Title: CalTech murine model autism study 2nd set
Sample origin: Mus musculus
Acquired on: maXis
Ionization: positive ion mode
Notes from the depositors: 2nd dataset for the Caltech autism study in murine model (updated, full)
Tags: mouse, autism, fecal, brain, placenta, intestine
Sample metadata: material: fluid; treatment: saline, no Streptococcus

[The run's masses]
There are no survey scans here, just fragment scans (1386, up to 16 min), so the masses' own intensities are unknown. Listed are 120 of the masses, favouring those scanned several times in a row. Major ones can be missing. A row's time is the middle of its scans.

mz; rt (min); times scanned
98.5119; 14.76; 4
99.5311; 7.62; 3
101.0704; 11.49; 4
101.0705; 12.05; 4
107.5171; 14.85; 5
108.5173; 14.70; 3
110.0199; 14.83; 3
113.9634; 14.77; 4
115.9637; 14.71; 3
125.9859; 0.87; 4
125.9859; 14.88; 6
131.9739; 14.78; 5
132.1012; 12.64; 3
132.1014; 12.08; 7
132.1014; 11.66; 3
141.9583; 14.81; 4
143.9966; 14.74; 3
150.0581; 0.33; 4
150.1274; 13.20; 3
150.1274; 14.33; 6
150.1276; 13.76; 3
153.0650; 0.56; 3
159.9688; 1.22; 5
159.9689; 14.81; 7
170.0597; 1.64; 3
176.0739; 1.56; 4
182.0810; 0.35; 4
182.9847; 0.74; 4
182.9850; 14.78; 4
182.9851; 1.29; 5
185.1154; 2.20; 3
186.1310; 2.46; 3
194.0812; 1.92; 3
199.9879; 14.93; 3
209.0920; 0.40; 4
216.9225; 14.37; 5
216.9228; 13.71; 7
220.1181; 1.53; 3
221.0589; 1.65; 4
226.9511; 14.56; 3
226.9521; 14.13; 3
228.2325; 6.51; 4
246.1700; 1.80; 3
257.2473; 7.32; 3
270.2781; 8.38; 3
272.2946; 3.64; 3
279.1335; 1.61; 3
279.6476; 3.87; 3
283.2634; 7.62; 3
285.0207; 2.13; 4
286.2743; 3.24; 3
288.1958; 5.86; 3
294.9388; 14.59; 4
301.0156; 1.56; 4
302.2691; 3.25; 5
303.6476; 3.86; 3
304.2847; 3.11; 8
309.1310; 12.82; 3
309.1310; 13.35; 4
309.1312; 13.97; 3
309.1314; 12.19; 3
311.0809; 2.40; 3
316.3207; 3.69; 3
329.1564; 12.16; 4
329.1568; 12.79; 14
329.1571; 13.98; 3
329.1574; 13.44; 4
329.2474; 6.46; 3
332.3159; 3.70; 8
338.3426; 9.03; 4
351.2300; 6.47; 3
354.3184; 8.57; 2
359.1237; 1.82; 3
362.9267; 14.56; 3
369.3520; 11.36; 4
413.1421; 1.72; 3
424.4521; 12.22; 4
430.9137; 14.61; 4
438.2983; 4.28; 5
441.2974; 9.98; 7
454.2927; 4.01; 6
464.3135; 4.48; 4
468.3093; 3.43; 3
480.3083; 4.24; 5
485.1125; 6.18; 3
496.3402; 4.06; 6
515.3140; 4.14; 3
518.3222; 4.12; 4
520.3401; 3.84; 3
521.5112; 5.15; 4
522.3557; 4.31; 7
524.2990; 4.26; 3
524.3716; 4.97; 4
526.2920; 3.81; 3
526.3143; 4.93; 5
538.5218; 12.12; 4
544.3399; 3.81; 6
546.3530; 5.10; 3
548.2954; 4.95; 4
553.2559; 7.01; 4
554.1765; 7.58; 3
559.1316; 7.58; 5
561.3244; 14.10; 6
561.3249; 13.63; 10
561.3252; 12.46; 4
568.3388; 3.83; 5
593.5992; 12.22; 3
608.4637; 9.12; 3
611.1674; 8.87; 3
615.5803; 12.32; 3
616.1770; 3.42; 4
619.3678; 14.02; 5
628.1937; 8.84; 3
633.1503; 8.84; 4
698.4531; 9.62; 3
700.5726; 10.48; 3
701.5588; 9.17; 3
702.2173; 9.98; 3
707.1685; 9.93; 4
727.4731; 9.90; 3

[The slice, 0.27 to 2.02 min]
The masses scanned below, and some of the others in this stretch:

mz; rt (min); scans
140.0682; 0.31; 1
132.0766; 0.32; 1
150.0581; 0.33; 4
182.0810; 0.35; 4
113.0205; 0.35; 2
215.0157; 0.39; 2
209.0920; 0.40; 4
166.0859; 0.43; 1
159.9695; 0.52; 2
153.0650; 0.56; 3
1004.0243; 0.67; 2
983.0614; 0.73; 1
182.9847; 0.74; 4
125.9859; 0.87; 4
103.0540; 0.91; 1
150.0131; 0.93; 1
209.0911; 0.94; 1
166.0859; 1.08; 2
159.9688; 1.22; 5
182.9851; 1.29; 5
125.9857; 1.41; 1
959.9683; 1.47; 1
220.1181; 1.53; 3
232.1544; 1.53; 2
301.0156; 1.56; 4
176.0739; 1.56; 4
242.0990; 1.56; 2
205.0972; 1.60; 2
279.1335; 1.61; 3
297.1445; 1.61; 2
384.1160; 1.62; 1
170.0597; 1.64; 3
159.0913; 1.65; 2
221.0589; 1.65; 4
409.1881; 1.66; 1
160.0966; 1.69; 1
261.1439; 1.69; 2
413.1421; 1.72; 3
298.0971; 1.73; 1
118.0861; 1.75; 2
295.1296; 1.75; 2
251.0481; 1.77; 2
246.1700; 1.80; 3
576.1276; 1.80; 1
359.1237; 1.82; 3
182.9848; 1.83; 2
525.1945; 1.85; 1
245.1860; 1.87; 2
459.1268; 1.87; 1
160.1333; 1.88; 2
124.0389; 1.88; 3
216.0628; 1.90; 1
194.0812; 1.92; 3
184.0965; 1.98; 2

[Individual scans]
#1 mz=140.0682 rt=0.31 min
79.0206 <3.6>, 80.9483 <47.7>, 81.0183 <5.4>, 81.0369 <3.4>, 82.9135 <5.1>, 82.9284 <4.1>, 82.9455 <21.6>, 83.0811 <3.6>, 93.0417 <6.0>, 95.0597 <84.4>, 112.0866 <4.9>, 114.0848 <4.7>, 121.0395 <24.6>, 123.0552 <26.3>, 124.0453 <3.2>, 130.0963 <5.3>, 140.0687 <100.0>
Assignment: The ion is C5H11NNaO2+. Another ion of the same compound would help confirm this. Some main peaks are unassigned, so the spectrum may be mixed.

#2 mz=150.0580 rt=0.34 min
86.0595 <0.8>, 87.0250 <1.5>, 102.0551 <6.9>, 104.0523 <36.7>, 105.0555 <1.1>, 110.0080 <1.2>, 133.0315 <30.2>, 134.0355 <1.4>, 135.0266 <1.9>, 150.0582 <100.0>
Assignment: The ion is C5H12NO2S+. (p = 1.00). Likely class: Carboxylic acids and derivatives.
Peak formulas, by exact mass: 150.0582: C5H12NO2S+ (precursor); 133.0315: C5H9O2S+ (NH3 lost); 104.0523: C4H10NS+ (CH2O2 lost); 102.0551: C4H8NO2+ (CH4S lost)

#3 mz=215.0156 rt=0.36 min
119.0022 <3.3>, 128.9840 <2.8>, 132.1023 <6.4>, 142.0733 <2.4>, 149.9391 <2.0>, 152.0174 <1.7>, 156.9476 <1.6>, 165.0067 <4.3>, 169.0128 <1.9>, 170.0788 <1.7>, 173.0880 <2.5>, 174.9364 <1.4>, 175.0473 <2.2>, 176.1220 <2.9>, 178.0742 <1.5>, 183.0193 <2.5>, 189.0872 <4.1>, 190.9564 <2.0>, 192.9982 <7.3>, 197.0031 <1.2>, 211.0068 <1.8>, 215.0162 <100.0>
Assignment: Tentative composition C6H8NaO7+. Another ion of the same compound would help confirm this.

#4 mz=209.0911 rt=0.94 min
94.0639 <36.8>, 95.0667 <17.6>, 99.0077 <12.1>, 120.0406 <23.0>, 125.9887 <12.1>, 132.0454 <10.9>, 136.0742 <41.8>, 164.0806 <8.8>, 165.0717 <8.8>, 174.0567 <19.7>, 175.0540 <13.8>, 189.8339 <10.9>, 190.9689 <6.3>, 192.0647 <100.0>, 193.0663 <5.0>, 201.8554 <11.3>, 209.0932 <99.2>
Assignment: Tentative composition C10H13N2O3+. A better scan would help confirm this.

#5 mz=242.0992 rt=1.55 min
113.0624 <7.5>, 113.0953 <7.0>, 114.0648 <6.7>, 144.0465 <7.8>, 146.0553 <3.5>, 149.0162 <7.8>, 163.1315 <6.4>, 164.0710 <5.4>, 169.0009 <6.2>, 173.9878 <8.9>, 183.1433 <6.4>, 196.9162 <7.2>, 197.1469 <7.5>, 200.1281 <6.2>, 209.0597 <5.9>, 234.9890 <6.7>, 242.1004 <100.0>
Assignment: The ion is C9H17NNaO5+. Another ion of the same compound would help confirm this.

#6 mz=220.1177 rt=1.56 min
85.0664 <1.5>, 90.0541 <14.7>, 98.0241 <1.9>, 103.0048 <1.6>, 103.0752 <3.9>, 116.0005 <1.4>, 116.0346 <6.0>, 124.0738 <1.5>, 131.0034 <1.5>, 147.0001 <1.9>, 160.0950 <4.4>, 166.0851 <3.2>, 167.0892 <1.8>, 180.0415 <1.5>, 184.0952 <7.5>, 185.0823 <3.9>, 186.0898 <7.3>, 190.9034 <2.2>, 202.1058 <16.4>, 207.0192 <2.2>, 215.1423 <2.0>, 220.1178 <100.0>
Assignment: [M+H]+ of C9H17NO5; best candidate, uncertain: pantothenic acid, CC(C)(CO)C(O)C(=O)NCCC(=O)O. (p = 0.56).
Peak formulas, by exact mass: 220.1178: C9H18NO5+ (precursor); 185.0823: C9H13O4+ (H2O + NH3 lost); 116.0346: C4H6NO3+; 103.0752: C5H11O2+; 98.0241: C4H4NO2+; 90.0541: C3H8NO2+
Chance of each structure for C9H17NO5 [M+H]+: pantothenic acid, CC(C)(CO)C(O)C(=O)NCCC(=O)O, p=0.56; something else, p=0.44

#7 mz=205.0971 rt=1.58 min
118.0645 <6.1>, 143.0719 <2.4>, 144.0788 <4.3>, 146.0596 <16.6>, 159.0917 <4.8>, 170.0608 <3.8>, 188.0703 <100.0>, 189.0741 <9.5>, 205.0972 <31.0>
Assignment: [M+H]+, C11H12N2O2, NC(Cc1c[nH]c2ccccc12)C(=O)O, Tryptophan [level 2] The isomer O=C(O)CNCc1c[nH]c2ccccc12 fits about as well. Compound class: Organoheterocyclic compounds / Indoles and derivatives.
Peak formulas, by exact mass: 205.0972: C11H13N2O2+ (precursor); 188.0703: C11H10NO2+ (NH3 lost); 170.0608: C11H8NO+ (H2O + NH3 lost); 159.0917: C10H11N2+ (CH2O2 lost); 146.0596: C9H8NO+ (C2H5NO lost); 118.0645: C8H8N+ (C3H5NO2 lost)

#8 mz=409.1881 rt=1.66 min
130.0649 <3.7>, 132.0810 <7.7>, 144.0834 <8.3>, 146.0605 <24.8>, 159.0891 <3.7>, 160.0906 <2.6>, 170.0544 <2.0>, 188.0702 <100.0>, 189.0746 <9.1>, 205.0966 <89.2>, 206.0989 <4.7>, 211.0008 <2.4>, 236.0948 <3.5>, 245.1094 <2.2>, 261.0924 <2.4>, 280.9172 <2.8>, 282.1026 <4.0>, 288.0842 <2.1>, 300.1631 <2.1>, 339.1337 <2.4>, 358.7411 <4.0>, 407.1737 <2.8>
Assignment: Appears at about the same time as scan 7, and the two masses fit one molecule, C11H12N2O2, as [M+H]+ there and [2M+H]+ here. That would make the ion C22H25N4O4+.
Peak formulas, by exact mass: 282.1026: C19H12N3+; 205.0966: C11H13N2O2+; 188.0702: C11H10NO2+; 146.0605: C9H8NO+; 132.0810: C9H10N+

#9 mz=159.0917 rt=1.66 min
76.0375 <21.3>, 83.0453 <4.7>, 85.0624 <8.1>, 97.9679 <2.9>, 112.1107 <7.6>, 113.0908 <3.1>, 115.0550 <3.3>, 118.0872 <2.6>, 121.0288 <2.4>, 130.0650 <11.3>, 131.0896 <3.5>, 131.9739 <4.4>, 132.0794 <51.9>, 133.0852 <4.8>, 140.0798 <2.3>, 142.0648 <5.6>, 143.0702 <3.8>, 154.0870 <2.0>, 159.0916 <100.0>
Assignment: Likely formula C10H10N2 ([M+H]+, ion C10H11N2+).

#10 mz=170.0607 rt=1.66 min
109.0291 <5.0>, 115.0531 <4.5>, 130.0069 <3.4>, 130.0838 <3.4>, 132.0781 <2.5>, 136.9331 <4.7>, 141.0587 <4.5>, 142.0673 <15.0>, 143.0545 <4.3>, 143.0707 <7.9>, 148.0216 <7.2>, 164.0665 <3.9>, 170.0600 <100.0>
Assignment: Tentative composition C11H8NO+. A better scan would help confirm this.

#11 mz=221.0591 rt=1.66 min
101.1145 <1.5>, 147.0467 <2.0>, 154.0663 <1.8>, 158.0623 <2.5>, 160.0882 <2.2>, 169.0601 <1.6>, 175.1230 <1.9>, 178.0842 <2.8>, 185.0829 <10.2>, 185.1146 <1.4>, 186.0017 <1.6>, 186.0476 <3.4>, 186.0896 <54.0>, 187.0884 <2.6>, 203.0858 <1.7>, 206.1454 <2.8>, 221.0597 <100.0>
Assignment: Likely formula C10H9ClN4 ([M+H]+, ion C10H10ClN4+). A better scan would help confirm this. (p = 0.90).
Peak formulas, by exact mass: 221.0597: C10H10ClN4+ (precursor); 186.0896: C10H10N4+•; 185.0829: C10H9N4+ (HCl lost); 160.0882: C9H10N3+ (CClN lost)

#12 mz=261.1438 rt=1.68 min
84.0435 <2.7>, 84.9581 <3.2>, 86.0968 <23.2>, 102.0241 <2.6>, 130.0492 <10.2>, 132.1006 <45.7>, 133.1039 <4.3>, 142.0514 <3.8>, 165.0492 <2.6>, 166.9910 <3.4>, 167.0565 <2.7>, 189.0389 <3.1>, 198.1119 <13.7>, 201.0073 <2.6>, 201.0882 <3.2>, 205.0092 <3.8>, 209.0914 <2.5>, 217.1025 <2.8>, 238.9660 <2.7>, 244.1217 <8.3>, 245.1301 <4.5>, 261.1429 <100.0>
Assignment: The ion is C11H21N2O5+.

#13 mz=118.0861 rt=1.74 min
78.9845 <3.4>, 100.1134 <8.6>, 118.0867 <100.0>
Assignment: Tentative composition C5H12NO2+. A better scan would help confirm this.

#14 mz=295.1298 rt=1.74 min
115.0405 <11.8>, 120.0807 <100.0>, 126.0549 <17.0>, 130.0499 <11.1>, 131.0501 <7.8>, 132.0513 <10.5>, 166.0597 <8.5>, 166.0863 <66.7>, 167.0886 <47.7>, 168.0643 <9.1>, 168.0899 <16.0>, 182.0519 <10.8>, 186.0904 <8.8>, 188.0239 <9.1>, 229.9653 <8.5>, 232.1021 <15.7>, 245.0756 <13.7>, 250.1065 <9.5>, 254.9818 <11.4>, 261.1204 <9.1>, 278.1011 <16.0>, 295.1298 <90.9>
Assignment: [M+H]+ of C14H18N2O5; best candidate, uncertain: Glutamylphenylalanine, NC(CCC(=O)NC(Cc1ccccc1)C(=O)O)C(=O)O. (p = 0.56). Likely class: Carboxylic acids and derivatives.
Peak formulas, by exact mass: 295.1298: C14H19N2O5+ (precursor); 278.1011: C14H16NO5+ (NH3 lost); 250.1065: C13H16NO4+ (CH3NO lost); 186.0904: C12H12NO+; 166.0863: C9H12NO2+; 131.0501: C9H7O+; 130.0499: C5H8NO3+; 126.0549: C6H8NO2+; 120.0807: C8H10N+
Chance of each structure for C14H18N2O5 [M+H]+: Glutamylphenylalanine, NC(CCC(=O)NC(Cc1ccccc1)C(=O)O)C(=O)O, p=0.56; something else, p=0.44

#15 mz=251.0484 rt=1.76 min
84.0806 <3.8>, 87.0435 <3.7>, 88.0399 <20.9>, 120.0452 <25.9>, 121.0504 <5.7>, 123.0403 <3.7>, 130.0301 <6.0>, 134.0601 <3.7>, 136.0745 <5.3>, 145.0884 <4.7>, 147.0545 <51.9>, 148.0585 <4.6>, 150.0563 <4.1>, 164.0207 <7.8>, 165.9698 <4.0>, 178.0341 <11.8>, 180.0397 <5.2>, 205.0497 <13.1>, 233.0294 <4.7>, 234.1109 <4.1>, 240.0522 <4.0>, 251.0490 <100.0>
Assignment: Ranked ion formulas (unconfirmed): C11H11N2O3S+, score 0.55. Top candidate: [M+H]+ of C11H10N2O3S. Assuming C11H11N2O3S+: assigned product ions: 150.0563 C8H8NO2+, 147.0545 C8H7N2O+, 134.0601 C8H8NO+, 120.0452 C7H6NO+, 88.0399 C3H6NO2+, 87.0435 C4H7O2+. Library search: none.

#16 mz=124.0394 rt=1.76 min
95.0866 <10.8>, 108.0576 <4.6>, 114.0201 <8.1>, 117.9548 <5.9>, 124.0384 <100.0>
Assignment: Tentative composition C6H6NO2+.

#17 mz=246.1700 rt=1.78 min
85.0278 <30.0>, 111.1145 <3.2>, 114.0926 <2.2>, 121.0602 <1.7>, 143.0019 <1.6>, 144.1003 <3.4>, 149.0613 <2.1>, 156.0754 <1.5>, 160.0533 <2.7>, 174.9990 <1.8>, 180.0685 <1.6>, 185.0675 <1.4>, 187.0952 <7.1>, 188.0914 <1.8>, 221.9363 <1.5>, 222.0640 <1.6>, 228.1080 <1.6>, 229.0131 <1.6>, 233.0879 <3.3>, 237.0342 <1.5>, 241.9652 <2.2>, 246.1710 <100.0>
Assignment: The ion is C12H24NO4+. (p = 0.99).
Peak formulas, by exact mass: 246.1710: C12H24NO4+ (precursor); 188.0914: C8H14NO4+ (C4H10 lost); 114.0926: C6H12NO+; 85.0278: C4H5O2+

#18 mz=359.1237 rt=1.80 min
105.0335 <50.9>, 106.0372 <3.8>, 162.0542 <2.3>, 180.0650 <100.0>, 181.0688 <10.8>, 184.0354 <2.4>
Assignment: The ion is C18H19N2O6+. (p = 0.99). Likely class: Benzene and substituted derivatives.
Peak formulas, by exact mass: 180.0650: C9H10NO3+; 105.0335: C7H5O+

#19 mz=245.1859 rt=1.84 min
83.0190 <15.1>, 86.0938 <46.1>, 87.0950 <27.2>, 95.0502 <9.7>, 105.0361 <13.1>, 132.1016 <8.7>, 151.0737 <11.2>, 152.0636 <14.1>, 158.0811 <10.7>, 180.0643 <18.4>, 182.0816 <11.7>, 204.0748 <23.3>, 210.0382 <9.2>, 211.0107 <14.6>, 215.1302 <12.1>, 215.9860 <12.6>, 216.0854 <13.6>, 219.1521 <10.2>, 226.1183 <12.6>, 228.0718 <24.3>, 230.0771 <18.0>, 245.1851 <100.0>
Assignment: The ion is C12H25N2O3+. A better scan would help confirm this. Some main peaks are unassigned, so the spectrum may be mixed.

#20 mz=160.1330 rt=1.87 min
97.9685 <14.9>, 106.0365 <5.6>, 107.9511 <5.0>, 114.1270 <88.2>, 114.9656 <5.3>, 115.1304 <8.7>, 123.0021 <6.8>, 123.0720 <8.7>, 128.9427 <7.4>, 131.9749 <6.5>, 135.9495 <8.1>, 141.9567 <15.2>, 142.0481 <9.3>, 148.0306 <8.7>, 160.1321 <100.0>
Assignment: The ion is C8H18NO2+. (p = 0.91). Likely class: Carboxylic acids and derivatives. A better scan would help confirm this.
Peak formulas, by exact mass: 160.1321: C8H18NO2+ (precursor); 114.1270: C7H16N+ (CH2O2 lost)

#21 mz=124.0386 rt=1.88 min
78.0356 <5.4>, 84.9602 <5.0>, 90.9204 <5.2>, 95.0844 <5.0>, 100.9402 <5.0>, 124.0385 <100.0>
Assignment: Tentative composition C6H6NO2+.

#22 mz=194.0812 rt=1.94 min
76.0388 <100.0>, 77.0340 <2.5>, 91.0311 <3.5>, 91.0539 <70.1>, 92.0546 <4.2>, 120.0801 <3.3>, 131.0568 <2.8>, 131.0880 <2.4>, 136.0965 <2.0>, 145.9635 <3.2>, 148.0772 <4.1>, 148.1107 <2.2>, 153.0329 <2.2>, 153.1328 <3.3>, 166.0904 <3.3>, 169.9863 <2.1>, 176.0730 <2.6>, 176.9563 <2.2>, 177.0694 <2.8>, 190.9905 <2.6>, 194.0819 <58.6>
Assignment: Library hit: Phenylacetylglycine; C10H11NO3; [M+H]+; C(O)(Cc1ccccc1)=NCC(=O)O. Compound class: Organic acids and derivatives / Carboxylic acids and derivatives.
Peak formulas, by exact mass: 194.0819: C10H12NO3+ (precursor); 120.0801: C8H10N+ (C2H2O3 lost); 91.0539: C7H7+ benzyl/tropylium; 76.0388: C2H6NO2+

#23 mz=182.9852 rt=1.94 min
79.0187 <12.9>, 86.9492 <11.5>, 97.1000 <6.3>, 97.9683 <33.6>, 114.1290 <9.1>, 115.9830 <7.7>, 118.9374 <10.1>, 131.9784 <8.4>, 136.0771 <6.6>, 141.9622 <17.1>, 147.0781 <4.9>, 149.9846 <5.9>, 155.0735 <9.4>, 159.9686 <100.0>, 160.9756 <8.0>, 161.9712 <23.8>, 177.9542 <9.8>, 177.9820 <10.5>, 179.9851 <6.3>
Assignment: Likely inorganic or metal-containing ion. (p = 0.80)

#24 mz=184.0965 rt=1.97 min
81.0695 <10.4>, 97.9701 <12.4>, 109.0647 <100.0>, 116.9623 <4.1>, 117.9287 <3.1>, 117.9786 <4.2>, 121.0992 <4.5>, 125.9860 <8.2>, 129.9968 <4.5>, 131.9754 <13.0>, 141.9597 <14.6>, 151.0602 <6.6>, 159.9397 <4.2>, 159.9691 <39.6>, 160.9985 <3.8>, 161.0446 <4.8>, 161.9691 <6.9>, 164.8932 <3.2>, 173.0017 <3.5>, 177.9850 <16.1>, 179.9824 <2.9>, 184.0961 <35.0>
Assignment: Tentative composition C9H14NO3+. A better scan would help confirm this. (p = 0.77).
Peak formulas, by exact mass: 184.0961: C9H14NO3+ (precursor); 109.0647: C7H9O+ (C2H5NO2 lost); 81.0695: C6H9+

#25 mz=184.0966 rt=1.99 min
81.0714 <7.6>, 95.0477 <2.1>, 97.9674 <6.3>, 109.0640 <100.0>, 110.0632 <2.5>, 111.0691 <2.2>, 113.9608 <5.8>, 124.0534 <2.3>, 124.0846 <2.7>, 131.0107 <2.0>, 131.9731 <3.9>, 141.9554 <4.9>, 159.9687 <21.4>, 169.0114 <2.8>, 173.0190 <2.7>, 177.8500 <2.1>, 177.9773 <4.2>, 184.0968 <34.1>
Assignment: The ion is C9H14NO3+. (p = 0.99). Likely class: Carboxylic acids and derivatives.
Peak formulas, by exact mass: 184.0968: C9H14NO3+ (precursor); 109.0640: C7H9O+ (C2H5NO2 lost)

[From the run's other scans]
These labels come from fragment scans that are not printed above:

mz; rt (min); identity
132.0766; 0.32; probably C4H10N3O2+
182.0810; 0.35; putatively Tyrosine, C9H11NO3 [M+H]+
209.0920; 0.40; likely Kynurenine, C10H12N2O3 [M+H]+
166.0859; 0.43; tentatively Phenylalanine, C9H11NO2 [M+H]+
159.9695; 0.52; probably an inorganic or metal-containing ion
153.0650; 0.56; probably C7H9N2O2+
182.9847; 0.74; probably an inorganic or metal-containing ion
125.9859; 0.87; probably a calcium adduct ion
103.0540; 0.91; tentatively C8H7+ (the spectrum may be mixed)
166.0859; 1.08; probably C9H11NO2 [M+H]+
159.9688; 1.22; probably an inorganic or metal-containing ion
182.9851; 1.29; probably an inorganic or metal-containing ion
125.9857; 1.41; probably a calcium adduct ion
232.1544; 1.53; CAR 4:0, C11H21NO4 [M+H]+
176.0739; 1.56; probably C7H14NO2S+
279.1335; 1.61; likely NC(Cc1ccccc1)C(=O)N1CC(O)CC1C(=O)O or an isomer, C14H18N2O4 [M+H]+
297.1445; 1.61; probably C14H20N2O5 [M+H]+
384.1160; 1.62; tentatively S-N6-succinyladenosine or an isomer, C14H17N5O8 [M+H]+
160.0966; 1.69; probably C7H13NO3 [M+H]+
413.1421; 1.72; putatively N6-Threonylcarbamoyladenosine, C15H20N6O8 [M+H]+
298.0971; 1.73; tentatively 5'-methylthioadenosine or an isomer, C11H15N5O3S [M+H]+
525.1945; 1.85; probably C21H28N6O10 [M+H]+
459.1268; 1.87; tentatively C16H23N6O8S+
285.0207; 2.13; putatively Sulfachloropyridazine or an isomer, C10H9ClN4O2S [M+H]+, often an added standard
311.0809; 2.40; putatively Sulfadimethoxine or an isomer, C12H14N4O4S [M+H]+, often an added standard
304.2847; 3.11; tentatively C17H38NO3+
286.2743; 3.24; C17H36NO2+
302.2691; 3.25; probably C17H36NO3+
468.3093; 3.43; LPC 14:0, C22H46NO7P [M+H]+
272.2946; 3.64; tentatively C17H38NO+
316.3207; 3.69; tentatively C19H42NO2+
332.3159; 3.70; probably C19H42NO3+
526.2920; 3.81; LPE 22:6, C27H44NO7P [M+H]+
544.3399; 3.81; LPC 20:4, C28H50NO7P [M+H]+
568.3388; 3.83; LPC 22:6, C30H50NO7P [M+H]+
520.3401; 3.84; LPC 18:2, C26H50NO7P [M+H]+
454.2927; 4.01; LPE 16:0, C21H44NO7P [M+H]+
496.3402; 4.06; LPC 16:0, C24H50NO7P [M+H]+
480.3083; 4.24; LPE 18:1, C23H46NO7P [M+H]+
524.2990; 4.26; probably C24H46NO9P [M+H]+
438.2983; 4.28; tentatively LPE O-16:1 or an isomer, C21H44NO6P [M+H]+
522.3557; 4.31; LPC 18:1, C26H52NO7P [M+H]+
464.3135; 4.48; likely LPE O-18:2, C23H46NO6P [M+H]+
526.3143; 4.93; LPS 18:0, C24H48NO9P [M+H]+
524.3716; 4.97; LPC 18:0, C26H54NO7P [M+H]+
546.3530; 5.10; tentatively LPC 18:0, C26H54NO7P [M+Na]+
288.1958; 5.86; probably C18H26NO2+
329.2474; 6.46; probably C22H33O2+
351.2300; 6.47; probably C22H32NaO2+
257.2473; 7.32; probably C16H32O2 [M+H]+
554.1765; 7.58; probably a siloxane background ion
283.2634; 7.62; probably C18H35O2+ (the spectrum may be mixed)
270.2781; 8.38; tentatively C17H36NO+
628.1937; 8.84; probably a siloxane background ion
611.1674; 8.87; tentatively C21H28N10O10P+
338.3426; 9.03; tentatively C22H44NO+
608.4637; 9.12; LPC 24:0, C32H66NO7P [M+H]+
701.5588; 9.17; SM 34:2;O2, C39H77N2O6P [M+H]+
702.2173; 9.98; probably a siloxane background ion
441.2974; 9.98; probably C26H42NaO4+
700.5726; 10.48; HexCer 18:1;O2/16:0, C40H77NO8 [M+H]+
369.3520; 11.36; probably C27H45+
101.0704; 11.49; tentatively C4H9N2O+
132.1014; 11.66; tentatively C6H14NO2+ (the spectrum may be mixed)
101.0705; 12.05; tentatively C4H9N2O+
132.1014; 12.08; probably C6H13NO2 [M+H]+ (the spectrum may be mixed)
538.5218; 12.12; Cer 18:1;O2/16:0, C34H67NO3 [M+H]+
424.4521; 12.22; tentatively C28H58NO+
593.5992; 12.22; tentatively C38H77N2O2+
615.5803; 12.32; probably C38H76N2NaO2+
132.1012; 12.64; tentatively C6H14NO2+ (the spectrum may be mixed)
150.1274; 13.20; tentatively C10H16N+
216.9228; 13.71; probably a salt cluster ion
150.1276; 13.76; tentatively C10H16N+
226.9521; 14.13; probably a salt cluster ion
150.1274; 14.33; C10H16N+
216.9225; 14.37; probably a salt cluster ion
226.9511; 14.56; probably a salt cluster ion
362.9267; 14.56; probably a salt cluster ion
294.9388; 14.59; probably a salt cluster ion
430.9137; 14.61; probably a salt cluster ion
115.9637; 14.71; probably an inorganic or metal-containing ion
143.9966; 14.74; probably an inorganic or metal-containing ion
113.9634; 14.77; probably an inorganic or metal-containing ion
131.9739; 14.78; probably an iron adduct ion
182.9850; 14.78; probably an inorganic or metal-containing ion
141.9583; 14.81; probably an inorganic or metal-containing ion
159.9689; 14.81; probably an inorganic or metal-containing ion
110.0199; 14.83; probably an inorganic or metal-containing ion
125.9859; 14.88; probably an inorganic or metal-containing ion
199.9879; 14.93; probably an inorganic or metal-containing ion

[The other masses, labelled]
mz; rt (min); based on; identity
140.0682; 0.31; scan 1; probably C5H11NNaO2+ (the spectrum may be mixed)
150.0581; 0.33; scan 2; C5H12NO2S+
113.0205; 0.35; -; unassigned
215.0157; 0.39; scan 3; tentatively C6H8NaO7+
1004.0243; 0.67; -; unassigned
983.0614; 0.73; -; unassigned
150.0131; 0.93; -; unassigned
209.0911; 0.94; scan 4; tentatively C10H13N2O3+
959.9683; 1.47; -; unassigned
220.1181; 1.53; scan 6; tentatively pantothenic acid, C9H17NO5 [M+H]+
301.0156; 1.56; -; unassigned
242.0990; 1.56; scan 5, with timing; probably [M+Na]+ of the molecule that gives 220.1181 (tentatively pantothenic acid)
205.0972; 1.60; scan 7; putatively Tryptophan or an isomer, C11H12N2O2 [M+H]+
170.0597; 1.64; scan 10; tentatively C11H8NO+
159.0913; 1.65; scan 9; probably C10H10N2 [M+H]+
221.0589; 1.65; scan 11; probably C10H9ClN4 [M+H]+
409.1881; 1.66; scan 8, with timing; probably [2M+H]+ of the molecule that gives 205.0972 (putatively Tryptophan or an isomer)
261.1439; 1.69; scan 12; probably C11H21N2O5+
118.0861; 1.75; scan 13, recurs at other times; tentatively C5H12NO2+ (perhaps background, or a peak's tail)
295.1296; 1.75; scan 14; tentatively Glutamylphenylalanine, C14H18N2O5 [M+H]+
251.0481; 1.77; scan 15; unassigned
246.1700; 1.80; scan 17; C12H24NO4+
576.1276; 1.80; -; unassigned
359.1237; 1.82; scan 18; C18H19N2O6+
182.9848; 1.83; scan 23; probably an inorganic or metal-containing ion
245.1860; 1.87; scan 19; probably C12H25N2O3+ (the spectrum may be mixed)
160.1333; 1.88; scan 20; probably C8H18NO2+
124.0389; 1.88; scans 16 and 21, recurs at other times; tentatively C6H6NO2+ (perhaps background, or a peak's tail)
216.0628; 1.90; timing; probably [M+Na]+ of the molecule that gives 194.0812 (putatively Phenylacetylglycine)
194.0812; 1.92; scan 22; putatively Phenylacetylglycine, C10H11NO3 [M+H]+
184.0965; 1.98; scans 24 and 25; tentatively C9H14NO3+
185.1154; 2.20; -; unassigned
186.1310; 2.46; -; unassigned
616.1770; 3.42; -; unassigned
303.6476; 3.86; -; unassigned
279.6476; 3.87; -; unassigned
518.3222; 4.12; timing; probably [M+Na]+ of the molecule that gives 496.3402 (LPC 16:0)
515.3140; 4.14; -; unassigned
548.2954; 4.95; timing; probably [M+Na]+ of the molecule that gives 526.3143 (LPS 18:0)
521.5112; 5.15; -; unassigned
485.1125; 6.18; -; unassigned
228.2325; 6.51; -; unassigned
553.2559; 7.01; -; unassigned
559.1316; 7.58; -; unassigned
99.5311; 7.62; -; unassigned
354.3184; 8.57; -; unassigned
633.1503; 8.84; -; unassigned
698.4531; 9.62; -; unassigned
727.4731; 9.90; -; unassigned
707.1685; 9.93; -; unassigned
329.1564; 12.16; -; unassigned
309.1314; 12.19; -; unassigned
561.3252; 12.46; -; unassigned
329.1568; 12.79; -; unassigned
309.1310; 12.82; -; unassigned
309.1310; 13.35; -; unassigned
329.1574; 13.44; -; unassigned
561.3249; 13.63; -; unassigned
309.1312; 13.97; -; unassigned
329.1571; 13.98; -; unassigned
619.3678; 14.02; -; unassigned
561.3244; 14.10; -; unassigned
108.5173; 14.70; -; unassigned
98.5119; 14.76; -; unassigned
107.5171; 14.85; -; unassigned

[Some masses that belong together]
- At 1.53 min, 2 masses probably come from one molecule, tentatively pantothenic acid (C9H17NO5): 220.1181 [M+H]+ and 242.0990 [M+Na]+.
- At 1.60 min, 2 masses probably come from one molecule, putatively Tryptophan or an isomer (C11H12N2O2): 205.0972 [M+H]+ and 409.1881 [2M+H]+.
- At 1.92 min, 2 masses probably come from one molecule, putatively Phenylacetylglycine (C10H11NO3): 194.0812 [M+H]+ and 216.0628 [M+Na]+.
- At 4.06 min, 2 masses probably come from one molecule, LPC 16:0 (C24H50NO7P): 496.3402 [M+H]+ and 518.3222 [M+Na]+.
- At 4.93 min, 2 masses probably come from one molecule, LPS 18:0 (C24H48NO9P): 526.3143 [M+H]+ and 548.2954 [M+Na]+.